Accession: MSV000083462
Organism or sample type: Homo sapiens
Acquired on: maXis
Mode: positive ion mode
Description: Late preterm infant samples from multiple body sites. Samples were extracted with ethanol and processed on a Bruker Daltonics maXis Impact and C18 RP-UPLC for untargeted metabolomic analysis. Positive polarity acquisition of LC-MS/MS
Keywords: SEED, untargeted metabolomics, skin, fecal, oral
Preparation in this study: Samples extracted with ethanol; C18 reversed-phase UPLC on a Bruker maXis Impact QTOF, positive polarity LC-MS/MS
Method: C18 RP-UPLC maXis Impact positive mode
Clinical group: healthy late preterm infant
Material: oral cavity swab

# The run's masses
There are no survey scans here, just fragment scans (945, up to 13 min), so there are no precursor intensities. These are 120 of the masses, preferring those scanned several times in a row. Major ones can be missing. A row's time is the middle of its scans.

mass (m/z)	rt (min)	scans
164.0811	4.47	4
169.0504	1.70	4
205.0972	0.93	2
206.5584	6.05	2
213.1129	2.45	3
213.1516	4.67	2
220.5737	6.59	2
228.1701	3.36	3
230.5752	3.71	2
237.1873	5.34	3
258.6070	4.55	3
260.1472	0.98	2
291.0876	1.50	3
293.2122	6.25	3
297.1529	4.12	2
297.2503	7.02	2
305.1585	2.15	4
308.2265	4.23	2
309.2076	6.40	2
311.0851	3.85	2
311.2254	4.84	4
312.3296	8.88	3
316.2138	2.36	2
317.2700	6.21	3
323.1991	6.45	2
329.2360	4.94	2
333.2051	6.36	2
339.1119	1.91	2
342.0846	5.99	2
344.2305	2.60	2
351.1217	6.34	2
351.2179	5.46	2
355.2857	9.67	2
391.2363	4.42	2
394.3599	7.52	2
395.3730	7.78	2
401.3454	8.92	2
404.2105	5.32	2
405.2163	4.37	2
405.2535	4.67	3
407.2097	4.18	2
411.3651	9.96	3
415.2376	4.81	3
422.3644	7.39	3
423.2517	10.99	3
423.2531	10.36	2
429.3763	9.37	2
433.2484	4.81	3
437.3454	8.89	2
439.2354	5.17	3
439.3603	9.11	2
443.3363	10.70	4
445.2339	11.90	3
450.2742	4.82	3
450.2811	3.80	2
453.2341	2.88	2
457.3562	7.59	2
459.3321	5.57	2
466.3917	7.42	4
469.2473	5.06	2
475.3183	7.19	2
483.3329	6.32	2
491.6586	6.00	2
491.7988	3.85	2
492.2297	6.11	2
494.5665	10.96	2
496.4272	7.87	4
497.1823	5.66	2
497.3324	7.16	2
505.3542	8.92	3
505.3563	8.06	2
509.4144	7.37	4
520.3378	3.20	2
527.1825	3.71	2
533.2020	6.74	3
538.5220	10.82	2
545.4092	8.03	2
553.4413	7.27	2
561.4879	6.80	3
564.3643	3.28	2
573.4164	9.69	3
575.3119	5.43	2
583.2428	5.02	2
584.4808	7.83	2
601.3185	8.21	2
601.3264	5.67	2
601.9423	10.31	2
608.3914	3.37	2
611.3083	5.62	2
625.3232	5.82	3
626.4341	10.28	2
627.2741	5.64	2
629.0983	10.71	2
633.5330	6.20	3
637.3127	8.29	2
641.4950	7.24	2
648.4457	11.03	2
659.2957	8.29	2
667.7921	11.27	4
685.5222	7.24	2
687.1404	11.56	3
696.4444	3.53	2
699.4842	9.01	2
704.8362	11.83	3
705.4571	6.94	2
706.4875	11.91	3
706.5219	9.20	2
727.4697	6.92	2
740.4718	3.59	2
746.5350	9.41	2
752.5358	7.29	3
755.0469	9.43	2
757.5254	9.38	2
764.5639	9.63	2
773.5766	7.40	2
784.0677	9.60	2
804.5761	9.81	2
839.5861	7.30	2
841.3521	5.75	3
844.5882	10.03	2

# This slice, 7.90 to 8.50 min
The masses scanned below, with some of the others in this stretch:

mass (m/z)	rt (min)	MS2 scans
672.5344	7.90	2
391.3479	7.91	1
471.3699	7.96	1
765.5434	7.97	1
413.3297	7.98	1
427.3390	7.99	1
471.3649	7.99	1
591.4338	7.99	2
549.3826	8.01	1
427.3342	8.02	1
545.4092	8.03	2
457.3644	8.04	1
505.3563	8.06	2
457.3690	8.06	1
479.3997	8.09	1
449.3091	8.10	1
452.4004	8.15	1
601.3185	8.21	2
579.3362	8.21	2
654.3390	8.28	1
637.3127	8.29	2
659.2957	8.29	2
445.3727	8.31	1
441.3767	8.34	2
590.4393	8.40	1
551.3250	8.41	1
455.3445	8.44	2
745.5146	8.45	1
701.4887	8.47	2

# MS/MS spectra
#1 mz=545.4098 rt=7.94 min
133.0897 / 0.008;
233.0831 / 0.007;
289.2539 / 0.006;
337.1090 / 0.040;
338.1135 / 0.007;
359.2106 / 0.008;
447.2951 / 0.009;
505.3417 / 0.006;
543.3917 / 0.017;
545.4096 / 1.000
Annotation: Tentative composition C28H58NaO8+. Another ion of the same compound would help confirm this.

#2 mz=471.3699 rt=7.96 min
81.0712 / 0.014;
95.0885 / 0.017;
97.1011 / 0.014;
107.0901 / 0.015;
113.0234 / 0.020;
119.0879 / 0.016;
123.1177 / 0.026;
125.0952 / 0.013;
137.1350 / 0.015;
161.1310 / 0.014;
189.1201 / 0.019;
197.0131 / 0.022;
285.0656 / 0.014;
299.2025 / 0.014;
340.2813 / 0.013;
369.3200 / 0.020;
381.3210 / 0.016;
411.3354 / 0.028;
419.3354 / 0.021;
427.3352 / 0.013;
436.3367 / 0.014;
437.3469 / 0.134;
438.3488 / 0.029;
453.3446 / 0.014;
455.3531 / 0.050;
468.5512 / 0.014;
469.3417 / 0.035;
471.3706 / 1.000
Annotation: Small ions: 137.1350 C10H17+, 97.1011 C7H13+, 81.0712 C6H9+. No confident formula. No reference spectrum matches.

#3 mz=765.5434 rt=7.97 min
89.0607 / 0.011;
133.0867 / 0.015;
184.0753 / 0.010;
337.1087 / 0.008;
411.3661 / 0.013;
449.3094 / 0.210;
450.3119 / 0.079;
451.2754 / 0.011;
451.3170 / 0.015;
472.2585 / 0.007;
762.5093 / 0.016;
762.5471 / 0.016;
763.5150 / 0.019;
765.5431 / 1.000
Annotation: Tentative composition C42H79NaO8P+. Another ion of the same compound would help confirm this.

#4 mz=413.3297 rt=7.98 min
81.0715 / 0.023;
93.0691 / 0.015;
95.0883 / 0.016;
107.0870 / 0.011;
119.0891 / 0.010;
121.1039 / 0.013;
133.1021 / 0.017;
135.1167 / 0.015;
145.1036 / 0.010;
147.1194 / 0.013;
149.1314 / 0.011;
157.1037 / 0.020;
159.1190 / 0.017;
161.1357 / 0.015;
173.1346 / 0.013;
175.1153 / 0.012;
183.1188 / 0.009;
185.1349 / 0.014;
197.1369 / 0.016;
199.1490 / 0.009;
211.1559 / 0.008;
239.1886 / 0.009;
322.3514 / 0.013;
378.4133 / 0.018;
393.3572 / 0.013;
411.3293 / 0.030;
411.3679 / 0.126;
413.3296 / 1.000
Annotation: Small ions: 107.0870 C8H11+, 81.0715 C6H9+. No confident formula. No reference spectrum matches.

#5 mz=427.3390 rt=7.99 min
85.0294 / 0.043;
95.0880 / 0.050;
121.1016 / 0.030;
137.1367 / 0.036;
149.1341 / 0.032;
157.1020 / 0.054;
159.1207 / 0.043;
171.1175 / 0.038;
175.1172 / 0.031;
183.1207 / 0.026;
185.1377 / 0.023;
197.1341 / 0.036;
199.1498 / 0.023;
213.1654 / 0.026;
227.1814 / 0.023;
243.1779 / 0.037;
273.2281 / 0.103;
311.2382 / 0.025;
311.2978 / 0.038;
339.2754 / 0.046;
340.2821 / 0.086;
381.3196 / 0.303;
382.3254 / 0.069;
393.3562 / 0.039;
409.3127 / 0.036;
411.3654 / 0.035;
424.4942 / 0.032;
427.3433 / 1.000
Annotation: Small ions: 149.1341 C11H17+, 85.0294 C4H5O2+. No confident formula. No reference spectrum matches.

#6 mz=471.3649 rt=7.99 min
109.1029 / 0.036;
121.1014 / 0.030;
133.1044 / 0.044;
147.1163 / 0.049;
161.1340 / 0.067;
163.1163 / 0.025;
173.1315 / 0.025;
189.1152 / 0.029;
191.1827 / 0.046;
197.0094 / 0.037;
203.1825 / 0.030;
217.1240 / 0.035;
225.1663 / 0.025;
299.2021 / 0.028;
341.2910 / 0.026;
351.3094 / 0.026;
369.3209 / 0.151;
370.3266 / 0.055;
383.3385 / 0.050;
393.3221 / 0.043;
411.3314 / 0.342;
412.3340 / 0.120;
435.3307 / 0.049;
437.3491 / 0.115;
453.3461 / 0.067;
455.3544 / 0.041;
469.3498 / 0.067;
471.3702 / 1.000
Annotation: Small ions: 109.1029 C8H13+. No confident formula. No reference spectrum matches.

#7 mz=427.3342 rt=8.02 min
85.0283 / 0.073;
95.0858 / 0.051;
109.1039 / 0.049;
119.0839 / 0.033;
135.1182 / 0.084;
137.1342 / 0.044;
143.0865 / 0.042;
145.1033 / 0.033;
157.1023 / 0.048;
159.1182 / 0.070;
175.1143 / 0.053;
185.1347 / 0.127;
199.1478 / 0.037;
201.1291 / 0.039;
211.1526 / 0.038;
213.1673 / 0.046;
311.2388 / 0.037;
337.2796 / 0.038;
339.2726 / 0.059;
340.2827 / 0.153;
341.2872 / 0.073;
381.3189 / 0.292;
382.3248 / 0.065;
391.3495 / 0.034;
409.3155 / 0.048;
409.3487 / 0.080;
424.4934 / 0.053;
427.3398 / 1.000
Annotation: Small ions: 137.1342 C10H17+, 135.1182 C10H15+. No confident formula. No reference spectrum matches.

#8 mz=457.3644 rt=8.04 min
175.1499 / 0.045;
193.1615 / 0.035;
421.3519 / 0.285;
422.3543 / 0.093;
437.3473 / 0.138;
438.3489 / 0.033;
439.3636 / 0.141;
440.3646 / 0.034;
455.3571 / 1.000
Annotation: Tentative composition C30H47O3+. What was isolated is the M+2 isotope of that ion.

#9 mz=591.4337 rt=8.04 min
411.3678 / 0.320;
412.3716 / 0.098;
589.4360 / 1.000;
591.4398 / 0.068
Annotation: Tentative composition C35H59O7+. A better scan would help confirm this. Some main peaks are unassigned, so the spectrum may be mixed.

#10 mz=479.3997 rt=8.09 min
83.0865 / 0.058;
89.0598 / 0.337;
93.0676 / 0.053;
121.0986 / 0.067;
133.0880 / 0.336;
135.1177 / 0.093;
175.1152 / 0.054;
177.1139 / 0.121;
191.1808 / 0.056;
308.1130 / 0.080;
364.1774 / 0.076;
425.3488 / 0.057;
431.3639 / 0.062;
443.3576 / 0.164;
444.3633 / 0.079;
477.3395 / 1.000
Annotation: Tentative composition C26H55O7+. Another ion of the same compound would help confirm this.

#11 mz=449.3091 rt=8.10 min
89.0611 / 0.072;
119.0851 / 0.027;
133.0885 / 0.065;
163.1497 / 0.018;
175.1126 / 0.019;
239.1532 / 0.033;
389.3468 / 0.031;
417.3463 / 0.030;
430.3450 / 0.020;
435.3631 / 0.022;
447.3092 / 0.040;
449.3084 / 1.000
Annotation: The ion is C28H42NaO3+. Another ion of the same compound would help confirm this.

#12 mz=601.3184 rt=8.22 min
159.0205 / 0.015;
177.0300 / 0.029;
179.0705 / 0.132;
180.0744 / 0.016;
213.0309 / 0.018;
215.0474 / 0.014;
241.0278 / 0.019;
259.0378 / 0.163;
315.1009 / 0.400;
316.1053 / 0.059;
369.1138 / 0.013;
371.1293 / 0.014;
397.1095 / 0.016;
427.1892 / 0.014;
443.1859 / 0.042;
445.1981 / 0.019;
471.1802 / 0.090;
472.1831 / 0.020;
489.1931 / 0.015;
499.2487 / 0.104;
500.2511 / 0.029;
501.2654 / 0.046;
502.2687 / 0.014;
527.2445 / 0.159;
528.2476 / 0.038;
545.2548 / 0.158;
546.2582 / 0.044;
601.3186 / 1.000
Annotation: C28H51NaO10P+; most likely C28H51O10P as [M+Na]+. No structure assigned. A better scan would help confirm this.
Fragment ions: 471.1802 C20H33NaO9P+; 527.2445 C24H41NaO9P+ (C4H10O lost); 545.2548 C24H43NaO10P+ (C4H8 lost); 601.3186 precursor

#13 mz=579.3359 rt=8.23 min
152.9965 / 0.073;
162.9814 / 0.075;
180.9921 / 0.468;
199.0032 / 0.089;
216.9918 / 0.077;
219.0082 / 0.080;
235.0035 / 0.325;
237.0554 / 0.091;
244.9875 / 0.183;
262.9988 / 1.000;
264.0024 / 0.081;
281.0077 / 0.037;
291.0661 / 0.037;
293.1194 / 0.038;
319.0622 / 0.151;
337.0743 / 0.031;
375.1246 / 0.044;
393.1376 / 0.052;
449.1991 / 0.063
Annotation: Appears at about the same time as scan 12, and the two masses fit one molecule, C28H51O10P, as [M+Na]+ there and [M+H]+ here. The ion is then C28H52O10P+.

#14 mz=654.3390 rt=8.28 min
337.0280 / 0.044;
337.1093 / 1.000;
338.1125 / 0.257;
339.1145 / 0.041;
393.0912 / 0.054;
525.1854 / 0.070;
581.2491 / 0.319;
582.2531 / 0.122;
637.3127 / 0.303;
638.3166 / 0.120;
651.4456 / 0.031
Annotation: Losses from the precursor: NH3 to 637.3127. Tentative formulas, best first: C35H48N3O9+, score 0.13; C47H44NO2+, score 0.10. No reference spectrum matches.

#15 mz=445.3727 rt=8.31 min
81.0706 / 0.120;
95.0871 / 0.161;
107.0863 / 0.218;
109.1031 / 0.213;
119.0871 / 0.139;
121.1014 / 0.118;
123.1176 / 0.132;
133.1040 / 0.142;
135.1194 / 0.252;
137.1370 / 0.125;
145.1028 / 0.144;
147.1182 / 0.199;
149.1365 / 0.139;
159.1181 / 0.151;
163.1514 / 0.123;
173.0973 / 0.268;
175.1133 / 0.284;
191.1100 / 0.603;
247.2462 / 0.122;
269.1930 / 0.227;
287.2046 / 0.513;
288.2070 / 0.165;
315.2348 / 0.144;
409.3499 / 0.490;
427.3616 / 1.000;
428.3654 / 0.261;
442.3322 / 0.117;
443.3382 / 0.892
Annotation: C29H49O3+; most likely C29H48O3 as [M+H]+. No structure assigned. Class: Steroids and steroid derivatives. A better scan would help confirm this.
Fragment ions: 81.0706 C6H9+; 95.0871 C7H11+; 107.0863 C8H11+; 109.1031 C8H13+; 119.0871 C9H11+; 121.1014 C9H13+; 123.1176 C9H15+; 145.1028 C11H13+; 147.1182 C11H15+; 159.1181 C12H15+; 173.0973 C12H13O+; 175.1133 C12H15O+; 247.2462 C18H31+; 287.2046 C19H27O2+; 315.2348 C21H31O2+; 409.3499 C29H45O+ (2 H2O lost); 427.3616 C29H47O2+ (H2O lost)

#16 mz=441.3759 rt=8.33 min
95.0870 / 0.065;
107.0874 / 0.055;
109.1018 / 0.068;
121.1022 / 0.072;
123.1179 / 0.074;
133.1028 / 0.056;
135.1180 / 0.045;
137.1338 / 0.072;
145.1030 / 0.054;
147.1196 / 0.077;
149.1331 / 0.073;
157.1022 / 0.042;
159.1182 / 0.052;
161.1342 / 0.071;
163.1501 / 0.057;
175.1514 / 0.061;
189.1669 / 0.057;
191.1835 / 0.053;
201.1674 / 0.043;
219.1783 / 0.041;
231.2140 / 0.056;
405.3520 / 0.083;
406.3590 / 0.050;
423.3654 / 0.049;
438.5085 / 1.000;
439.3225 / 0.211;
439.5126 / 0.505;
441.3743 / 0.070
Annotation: C30H49O2+; most likely C30H48O2 as [M+H]+. No structure assigned. Some main peaks are unassigned, so the spectrum may be mixed.

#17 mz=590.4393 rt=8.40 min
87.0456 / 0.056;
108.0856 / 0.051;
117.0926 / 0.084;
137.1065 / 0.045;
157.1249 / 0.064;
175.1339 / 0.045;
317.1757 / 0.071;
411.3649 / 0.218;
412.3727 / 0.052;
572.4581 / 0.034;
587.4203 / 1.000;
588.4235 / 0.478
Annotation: Small ions: 157.1249 C9H17O2+, 87.0456 C4H7O2+. No confident formula. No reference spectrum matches.

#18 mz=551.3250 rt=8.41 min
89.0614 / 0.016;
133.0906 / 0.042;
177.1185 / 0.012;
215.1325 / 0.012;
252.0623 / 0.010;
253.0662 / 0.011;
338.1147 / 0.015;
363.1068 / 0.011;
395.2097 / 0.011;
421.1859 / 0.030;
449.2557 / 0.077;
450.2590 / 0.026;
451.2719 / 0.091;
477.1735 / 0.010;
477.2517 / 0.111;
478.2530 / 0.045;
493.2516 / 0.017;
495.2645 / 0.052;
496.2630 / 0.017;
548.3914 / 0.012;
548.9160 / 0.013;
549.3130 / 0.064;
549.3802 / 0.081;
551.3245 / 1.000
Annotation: Tentative composition C33H44FN2O4+. A better scan would help confirm this.
Structure candidates for C33H43FN2O4 [M+H]+, most likely first: Cc1nc2c(cc(C3CCC(C)(C)CC3)n2C)c(-c2cc(F)c3c(c2C)CCCO3)c1C(OC(C)(C)C)C(=O)O (27%); other (73%)
Fragment ions: 421.1859 C26H26FO4+; 477.2517 C29H34FN2O3+ (C4H10O lost); 493.2516 C29H34FN2O4+ (C4H10 lost); 495.2645 C29H36FN2O4+ (C4H8 lost); 551.3245 precursor

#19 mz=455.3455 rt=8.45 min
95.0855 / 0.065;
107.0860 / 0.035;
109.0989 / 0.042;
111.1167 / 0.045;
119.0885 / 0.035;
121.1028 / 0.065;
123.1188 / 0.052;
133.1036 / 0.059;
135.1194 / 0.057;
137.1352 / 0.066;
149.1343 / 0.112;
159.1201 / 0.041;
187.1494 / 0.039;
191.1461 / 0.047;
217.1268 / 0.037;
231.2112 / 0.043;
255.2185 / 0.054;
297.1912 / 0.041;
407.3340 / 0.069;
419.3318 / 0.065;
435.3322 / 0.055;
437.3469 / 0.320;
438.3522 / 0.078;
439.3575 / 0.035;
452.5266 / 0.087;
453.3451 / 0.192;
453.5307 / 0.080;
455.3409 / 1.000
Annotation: Small ions: 149.1343 C11H17+, 135.1194 C10H15+, 123.1188 C9H15+, 121.1028 C9H13+, 111.1167 C8H15+. No confident formula. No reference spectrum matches.

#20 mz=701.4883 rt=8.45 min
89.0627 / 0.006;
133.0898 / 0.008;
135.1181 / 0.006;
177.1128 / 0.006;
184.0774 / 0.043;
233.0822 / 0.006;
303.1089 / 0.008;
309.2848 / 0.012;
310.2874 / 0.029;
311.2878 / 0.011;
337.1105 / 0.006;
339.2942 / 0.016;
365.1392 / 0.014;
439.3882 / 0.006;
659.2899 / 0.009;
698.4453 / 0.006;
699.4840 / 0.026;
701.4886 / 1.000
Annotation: Tentative composition C36H70NaO11+. A better scan would help confirm this.

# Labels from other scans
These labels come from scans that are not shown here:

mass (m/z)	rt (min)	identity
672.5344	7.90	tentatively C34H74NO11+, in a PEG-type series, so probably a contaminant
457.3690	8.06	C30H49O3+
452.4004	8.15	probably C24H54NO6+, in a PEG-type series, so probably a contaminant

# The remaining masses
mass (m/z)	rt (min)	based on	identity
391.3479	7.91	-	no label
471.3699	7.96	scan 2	no label
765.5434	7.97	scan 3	tentatively C42H79NaO8P+
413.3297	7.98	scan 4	no label
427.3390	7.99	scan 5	no label
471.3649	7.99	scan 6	no label
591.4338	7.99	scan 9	tentatively C35H59O7+ (the spectrum may be mixed)
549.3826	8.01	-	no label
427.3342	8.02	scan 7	no label
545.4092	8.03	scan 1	tentatively C28H58NaO8+
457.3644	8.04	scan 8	perhaps an isotope peak of C30H47O3+
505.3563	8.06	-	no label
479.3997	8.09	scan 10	tentatively C26H55O7+
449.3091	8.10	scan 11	probably C28H42NaO3+
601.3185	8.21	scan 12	probably C28H51O10P [M+Na]+
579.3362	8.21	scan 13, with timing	probably [M+H]+ of the molecule that gives 601.3185 (C28H51O10P)
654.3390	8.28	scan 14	no label
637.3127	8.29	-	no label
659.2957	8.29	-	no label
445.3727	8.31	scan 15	probably C29H48O3 [M+H]+
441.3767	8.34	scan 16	probably C30H48O2 [M+H]+ (the spectrum may be mixed)
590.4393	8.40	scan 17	no label
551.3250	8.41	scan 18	tentatively C33H44FN2O4+
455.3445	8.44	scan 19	no label
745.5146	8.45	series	likely a PEG-type polymer or detergent, one of a series 44.026 Da apart in neutral mass
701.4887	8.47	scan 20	tentatively C36H70NaO11+, in a PEG-type series, so probably a contaminant

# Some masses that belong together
- At 8.21 min, 2 masses probably come from one molecule, C28H51O10P: 601.3185 [M+Na]+ and 579.3362 [M+H]+.